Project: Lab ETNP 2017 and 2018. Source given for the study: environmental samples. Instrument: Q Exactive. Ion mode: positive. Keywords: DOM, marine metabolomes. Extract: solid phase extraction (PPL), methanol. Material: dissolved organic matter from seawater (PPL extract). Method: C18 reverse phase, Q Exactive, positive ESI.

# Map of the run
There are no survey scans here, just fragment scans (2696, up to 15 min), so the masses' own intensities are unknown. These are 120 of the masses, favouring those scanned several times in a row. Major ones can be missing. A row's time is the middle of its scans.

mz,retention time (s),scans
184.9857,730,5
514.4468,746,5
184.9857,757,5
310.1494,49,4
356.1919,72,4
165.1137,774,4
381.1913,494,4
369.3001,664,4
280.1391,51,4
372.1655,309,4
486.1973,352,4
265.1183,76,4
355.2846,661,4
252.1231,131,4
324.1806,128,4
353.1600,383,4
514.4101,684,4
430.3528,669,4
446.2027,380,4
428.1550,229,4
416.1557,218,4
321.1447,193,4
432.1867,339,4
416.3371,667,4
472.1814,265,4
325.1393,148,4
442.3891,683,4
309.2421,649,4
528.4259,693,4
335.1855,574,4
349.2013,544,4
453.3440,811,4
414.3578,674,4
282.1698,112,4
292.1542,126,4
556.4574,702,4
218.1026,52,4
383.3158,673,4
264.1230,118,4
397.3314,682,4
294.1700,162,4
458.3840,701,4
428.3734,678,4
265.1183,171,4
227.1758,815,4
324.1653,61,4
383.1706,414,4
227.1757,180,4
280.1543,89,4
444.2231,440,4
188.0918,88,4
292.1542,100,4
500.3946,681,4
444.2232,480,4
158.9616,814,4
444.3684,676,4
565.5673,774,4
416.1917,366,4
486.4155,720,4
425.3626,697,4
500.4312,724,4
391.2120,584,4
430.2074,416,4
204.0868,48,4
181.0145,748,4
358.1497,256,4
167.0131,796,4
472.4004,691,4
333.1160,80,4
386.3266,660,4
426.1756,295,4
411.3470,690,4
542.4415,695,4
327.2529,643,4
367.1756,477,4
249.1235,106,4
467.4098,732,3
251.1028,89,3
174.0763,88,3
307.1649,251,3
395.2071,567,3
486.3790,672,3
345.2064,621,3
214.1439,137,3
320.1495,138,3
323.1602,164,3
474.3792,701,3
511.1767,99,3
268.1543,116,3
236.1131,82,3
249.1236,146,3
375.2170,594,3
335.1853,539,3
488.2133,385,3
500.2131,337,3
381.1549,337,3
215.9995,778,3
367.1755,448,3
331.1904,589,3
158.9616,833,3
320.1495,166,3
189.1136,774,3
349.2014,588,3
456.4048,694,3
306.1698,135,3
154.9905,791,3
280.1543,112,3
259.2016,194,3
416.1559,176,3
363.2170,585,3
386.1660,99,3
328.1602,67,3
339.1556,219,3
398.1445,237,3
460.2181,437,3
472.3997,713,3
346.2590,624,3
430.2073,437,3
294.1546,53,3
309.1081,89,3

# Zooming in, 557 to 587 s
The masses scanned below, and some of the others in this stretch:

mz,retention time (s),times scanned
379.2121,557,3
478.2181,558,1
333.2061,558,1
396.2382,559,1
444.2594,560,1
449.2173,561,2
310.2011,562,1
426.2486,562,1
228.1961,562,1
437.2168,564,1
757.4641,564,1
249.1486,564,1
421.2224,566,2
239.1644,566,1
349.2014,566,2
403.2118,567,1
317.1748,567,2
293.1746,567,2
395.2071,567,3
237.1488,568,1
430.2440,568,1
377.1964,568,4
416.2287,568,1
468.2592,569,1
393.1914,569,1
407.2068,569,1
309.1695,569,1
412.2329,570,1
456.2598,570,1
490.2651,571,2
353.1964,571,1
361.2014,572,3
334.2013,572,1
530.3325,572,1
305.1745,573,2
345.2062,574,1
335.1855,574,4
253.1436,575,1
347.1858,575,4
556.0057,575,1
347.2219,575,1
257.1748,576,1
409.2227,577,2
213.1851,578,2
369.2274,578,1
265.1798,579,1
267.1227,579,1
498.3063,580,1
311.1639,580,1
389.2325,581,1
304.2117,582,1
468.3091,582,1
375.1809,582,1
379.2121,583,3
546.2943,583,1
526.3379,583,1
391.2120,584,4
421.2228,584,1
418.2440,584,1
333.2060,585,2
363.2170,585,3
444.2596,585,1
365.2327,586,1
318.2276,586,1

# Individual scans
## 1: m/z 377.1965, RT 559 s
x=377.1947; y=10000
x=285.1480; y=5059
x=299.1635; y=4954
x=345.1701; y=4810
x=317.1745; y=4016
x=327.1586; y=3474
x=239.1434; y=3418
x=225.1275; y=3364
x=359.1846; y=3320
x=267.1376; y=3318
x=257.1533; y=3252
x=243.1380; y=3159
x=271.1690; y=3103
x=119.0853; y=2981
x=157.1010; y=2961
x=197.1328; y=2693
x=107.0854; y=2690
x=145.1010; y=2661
The ion is C21H29O6+. Confidence 1.00. Class: Prenol lipids.

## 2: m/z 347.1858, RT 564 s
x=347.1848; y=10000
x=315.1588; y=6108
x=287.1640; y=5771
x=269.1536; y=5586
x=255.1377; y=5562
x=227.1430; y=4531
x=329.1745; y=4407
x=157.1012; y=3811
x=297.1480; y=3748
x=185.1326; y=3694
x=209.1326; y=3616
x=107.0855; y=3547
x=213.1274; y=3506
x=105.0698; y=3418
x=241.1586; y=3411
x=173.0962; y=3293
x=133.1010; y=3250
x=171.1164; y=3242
The ion is C20H27O5+. Confidence 1.00.

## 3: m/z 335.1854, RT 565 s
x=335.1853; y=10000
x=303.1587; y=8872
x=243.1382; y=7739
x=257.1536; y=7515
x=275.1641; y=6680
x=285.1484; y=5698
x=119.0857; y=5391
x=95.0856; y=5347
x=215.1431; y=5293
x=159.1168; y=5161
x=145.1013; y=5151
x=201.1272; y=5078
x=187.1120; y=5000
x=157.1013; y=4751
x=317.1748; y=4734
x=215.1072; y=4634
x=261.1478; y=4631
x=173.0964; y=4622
The ion is C19H27O5+. Confidence 1.00.

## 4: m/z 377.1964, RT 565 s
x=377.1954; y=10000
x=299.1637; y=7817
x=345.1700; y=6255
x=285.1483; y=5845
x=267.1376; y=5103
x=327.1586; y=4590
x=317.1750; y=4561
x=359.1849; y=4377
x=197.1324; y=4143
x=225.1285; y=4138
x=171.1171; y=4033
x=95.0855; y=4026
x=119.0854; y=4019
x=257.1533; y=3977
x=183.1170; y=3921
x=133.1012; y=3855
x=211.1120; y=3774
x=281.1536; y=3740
The ion is C21H29O6+. Confidence 1.00. Class: Prenol lipids.

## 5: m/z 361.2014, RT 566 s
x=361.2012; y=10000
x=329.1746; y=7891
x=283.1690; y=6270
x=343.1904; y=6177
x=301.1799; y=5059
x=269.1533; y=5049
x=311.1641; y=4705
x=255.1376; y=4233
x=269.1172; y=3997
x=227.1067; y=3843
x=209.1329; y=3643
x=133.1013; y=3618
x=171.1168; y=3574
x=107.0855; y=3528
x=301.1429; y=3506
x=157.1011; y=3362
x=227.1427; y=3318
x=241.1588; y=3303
The ion is C21H29O5+. Confidence 1.00.

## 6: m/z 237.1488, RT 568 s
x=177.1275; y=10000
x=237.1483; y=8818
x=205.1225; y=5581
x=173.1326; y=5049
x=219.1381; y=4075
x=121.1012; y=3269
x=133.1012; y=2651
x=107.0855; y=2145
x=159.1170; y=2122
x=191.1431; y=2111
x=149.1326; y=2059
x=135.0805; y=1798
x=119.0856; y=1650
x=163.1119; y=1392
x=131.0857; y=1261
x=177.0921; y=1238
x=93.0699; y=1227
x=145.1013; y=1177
C14H21O3+; most likely C14H20O3 as [M+H]+. No structure assigned. Confidence 0.89.

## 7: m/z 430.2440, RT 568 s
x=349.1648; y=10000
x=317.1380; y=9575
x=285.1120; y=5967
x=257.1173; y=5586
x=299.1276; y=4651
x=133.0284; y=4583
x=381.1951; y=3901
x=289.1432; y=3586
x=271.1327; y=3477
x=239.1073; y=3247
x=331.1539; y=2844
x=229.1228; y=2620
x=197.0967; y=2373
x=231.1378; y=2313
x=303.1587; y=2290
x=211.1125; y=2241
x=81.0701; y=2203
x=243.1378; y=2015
C21H36NO8+; most likely C21H32O8 as [M+NH4]+. No structure assigned. Confidence 0.97.

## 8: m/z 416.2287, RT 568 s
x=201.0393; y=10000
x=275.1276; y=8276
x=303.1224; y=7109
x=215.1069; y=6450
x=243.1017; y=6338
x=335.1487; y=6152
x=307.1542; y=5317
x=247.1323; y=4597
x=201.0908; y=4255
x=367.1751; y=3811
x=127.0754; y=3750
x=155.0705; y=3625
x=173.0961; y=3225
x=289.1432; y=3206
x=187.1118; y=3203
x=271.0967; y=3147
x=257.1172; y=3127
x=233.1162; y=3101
C20H34NO8+; most likely C20H30O8 as [M+NH4]+. No structure assigned. Confidence 0.95.

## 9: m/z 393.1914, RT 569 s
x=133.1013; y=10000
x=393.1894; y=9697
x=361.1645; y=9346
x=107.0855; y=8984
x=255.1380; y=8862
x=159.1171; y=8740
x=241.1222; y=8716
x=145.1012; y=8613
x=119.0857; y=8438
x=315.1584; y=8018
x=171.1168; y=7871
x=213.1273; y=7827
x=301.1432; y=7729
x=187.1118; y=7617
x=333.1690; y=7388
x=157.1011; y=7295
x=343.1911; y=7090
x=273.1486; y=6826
The ion is C21H29O7+. Confidence 0.97.

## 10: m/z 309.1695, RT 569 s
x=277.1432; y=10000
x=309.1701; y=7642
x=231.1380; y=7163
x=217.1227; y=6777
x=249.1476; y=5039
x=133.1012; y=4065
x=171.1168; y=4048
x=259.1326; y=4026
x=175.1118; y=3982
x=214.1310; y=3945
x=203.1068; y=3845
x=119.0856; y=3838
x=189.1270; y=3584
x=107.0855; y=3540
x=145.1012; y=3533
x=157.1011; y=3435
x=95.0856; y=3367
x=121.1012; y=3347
The ion is C17H25O5+. Confidence 1.00.

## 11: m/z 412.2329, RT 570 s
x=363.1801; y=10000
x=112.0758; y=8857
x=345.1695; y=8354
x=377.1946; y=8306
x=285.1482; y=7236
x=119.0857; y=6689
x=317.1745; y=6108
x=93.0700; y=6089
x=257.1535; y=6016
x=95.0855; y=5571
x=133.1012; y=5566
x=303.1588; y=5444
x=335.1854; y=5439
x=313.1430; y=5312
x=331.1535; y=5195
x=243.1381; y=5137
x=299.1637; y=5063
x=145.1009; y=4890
The ion is C21H34NO7+. Confidence 0.98.

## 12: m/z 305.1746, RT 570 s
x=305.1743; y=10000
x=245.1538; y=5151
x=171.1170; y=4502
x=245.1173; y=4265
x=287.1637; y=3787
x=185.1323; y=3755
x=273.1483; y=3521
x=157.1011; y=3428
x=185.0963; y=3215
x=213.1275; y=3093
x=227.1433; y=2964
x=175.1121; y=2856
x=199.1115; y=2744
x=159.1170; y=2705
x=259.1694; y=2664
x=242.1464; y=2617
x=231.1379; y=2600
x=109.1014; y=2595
The ion is C18H25O4+. Confidence 1.00.

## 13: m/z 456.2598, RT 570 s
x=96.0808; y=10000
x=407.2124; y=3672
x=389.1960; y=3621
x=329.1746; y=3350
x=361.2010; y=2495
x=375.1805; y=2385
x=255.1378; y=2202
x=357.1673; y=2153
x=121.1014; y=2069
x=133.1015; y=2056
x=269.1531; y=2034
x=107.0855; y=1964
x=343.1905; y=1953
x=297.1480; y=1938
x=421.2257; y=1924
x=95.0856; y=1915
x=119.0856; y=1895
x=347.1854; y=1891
The ion is C23H38NO8+. Confidence 1.00.

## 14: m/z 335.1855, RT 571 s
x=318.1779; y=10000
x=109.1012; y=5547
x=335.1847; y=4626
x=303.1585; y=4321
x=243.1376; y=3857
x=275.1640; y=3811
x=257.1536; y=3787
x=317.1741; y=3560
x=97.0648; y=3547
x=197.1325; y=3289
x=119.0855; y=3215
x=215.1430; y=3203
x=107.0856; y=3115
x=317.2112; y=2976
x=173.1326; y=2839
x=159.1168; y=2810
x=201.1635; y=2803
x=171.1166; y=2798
Losses from the precursor: H2O to 317.1741, CH4O to 303.1585, C2H4O2 to 275.1640, C6H10O5 to 173.1326. The ion is C19H27O5+. Confidence 1.00.

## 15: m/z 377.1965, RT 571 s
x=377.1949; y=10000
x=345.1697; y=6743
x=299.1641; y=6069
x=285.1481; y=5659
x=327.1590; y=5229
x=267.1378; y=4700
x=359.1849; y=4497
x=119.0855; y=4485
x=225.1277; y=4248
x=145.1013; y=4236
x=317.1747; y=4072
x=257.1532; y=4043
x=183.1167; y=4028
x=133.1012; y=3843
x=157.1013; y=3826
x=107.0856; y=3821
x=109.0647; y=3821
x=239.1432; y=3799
The ion is C21H29O6+. Confidence 1.00.

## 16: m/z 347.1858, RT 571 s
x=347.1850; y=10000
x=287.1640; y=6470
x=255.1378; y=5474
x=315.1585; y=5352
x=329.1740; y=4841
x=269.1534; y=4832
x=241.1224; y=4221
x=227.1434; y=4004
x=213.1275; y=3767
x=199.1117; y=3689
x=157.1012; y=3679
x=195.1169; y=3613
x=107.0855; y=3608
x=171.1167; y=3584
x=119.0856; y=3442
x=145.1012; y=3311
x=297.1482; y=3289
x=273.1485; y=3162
The ion is C20H27O5+. Confidence 1.00.

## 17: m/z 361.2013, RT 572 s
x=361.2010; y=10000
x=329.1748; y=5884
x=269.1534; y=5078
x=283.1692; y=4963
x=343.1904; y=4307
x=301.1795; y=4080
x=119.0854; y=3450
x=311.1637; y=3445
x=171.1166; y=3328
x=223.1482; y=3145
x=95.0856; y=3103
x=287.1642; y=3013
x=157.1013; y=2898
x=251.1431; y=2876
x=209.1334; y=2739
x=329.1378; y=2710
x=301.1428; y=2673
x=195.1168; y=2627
The ion is C21H29O5+. Confidence 1.00.

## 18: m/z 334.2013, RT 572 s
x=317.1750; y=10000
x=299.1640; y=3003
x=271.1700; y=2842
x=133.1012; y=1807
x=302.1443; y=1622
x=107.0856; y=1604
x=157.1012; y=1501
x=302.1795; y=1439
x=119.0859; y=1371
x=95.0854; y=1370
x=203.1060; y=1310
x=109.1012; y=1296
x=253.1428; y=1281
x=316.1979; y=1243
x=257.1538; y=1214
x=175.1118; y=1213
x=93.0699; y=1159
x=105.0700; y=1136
C19H28NO4+; most likely C19H24O4 as [M+NH4]+. No structure assigned. Confidence 0.93.

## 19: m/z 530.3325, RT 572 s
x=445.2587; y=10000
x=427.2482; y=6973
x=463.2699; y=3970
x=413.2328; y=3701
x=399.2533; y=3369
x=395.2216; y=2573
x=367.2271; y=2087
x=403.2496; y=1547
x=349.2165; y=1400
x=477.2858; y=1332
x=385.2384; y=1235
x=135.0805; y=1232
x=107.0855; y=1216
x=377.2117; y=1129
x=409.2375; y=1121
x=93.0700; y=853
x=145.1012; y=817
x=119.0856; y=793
C27H48NO9+; most likely C27H44O9 as [M+NH4]+. No structure assigned. Confidence 0.97.

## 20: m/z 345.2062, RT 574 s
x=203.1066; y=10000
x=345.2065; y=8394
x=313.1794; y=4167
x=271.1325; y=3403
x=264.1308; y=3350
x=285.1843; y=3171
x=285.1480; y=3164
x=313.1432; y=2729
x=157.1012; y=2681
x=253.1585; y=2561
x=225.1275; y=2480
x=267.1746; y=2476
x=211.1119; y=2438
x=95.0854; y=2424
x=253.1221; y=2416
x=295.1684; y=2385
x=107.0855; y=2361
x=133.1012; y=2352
The ion is C21H29O4+. Confidence 1.00.

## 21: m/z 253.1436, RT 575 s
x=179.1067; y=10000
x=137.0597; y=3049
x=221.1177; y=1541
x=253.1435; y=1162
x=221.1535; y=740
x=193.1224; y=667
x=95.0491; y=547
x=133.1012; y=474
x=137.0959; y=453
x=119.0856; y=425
C14H21O4+; most likely C14H20O4 as [M+H]+. No structure assigned. Confidence 0.87.

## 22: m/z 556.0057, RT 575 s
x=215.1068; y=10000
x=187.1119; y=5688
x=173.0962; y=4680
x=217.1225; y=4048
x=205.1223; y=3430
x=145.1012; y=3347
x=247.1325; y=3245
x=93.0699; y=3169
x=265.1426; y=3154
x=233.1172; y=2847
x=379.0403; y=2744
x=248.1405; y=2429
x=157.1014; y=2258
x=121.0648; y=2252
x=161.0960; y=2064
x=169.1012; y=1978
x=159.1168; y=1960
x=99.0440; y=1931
Low-mass fragments fit 169.1012 C13H13+, 157.1014 C12H13+, 145.1012 C11H13+, 121.0648 C8H9O+, 93.0699 C7H9+. Formula: undetermined. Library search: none.

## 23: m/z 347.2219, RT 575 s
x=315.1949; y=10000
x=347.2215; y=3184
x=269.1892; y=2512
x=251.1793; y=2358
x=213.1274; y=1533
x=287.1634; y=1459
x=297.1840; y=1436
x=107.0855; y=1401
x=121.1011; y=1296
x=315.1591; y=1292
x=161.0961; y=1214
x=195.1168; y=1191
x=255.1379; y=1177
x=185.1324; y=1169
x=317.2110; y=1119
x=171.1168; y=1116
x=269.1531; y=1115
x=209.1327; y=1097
Losses from the precursor: CH2O to 317.2110, CH4O to 315.1949. C21H31O4+; most likely C21H30O4 as [M+H]+. No structure assigned. Confidence 0.89.

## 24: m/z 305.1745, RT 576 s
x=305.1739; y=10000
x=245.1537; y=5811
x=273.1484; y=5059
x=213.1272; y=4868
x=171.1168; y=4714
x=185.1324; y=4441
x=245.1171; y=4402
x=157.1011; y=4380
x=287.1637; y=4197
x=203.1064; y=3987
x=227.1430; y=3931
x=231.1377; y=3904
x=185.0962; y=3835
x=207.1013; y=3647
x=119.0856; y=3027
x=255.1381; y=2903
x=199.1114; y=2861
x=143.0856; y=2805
The ion is C18H25O4+. Confidence 0.99.

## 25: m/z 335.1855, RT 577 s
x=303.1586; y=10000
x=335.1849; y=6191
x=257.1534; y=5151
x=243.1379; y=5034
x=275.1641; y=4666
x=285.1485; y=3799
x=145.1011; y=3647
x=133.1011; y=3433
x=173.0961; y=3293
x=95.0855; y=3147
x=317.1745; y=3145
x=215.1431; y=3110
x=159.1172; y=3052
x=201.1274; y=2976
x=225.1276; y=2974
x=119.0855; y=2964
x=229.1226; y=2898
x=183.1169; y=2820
The ion is C19H27O5+. Confidence 1.00.

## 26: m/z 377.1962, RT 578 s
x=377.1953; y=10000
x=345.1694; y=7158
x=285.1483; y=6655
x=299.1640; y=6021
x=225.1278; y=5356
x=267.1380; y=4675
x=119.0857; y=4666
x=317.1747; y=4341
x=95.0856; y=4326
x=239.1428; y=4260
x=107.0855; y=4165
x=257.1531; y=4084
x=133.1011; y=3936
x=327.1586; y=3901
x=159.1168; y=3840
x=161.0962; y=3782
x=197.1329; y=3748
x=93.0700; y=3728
The ion is C21H29O6+. Confidence 1.00.

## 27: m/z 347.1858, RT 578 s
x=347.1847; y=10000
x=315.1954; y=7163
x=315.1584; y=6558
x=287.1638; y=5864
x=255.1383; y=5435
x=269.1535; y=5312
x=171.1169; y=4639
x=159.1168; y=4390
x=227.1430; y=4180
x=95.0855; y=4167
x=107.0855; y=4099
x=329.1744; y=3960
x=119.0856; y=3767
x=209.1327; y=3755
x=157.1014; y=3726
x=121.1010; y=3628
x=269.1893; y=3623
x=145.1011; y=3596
Losses from the precursor: H2O to 329.1744, CH4O to 315.1584, C2H4O2 to 287.1638. The ion is C20H27O5+. Confidence 1.00.

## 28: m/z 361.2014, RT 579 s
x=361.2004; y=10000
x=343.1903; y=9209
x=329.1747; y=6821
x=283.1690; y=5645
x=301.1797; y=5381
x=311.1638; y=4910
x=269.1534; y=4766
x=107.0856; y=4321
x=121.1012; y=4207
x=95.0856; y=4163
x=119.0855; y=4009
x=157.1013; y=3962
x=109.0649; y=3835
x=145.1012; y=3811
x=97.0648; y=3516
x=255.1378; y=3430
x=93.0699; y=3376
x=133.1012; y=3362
The ion is C21H29O5+. Confidence 1.00.

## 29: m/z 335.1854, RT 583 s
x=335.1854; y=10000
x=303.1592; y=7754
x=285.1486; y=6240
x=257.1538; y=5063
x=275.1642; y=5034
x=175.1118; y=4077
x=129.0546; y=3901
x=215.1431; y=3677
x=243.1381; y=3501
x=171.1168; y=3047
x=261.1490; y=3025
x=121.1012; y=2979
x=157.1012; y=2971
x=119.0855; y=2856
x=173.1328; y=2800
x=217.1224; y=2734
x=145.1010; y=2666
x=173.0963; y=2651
The ion is C19H27O5+. Confidence 0.99.

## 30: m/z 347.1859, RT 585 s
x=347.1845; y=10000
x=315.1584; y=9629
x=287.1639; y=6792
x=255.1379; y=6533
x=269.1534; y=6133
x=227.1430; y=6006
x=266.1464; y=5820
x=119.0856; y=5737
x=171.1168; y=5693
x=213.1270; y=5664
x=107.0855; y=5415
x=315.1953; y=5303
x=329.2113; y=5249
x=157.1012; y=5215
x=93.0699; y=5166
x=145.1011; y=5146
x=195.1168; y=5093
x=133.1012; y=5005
The ion is C20H27O5+. Confidence 1.00.

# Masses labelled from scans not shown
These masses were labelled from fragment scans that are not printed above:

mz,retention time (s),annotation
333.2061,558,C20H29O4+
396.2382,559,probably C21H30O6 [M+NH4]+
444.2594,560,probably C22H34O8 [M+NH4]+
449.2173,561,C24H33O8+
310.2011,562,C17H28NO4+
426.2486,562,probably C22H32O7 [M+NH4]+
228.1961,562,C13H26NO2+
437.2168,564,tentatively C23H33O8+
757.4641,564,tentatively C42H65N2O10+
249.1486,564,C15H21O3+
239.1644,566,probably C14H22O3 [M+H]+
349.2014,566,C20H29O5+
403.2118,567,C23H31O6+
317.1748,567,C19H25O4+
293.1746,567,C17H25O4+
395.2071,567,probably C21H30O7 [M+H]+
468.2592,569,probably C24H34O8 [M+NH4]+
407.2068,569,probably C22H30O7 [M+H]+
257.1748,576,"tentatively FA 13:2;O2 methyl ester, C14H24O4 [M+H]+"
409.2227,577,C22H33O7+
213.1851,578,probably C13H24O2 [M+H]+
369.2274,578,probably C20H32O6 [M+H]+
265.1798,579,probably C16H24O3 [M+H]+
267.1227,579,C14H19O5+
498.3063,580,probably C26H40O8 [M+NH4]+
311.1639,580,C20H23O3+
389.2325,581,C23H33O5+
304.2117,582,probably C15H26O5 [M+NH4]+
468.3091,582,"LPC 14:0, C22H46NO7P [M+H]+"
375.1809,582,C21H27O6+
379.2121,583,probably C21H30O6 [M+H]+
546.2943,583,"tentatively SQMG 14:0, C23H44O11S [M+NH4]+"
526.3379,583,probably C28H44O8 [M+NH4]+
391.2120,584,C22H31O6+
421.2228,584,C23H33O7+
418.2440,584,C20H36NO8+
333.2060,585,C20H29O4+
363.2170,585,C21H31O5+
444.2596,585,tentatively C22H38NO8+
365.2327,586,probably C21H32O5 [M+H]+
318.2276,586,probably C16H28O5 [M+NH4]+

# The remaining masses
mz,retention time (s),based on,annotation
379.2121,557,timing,probably [M+H]+ of the molecule that gives 396.2382 (C21H30O6)
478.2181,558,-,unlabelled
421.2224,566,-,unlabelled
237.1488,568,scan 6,probably C14H20O3 [M+H]+
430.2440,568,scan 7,probably C21H32O8 [M+NH4]+
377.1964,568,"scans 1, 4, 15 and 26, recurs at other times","C21H29O6+ (perhaps background, or a peak's tail)"
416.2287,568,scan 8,probably C20H30O8 [M+NH4]+
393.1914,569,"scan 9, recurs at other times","C21H29O7+ (perhaps background, or a peak's tail)"
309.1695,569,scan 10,C17H25O5+
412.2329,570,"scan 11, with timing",probably [M+NH4]+ of the molecule that gives 395.2071 (C21H30O7)
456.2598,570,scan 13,C23H38NO8+
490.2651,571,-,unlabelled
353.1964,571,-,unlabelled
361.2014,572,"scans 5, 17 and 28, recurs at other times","C21H29O5+ (perhaps background, or a peak's tail)"
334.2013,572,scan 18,probably C19H24O4 [M+NH4]+
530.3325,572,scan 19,probably C27H44O9 [M+NH4]+
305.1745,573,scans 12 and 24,C18H25O4+
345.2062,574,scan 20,C21H29O4+
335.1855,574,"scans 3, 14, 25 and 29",C19H27O5+
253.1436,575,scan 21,probably C14H20O4 [M+H]+
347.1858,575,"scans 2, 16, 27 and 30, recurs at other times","C20H27O5+ (perhaps background, or a peak's tail)"
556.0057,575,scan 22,unlabelled
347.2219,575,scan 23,probably C21H30O4 [M+H]+

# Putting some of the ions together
- At 559 s, 2 masses probably come from one molecule, C21H30O6: 396.2382 [M+NH4]+ and 379.2121 [M+H]+.
- At 567 s, 2 masses probably come from one molecule, C21H30O7: 395.2071 [M+H]+ and 412.2329 [M+NH4]+.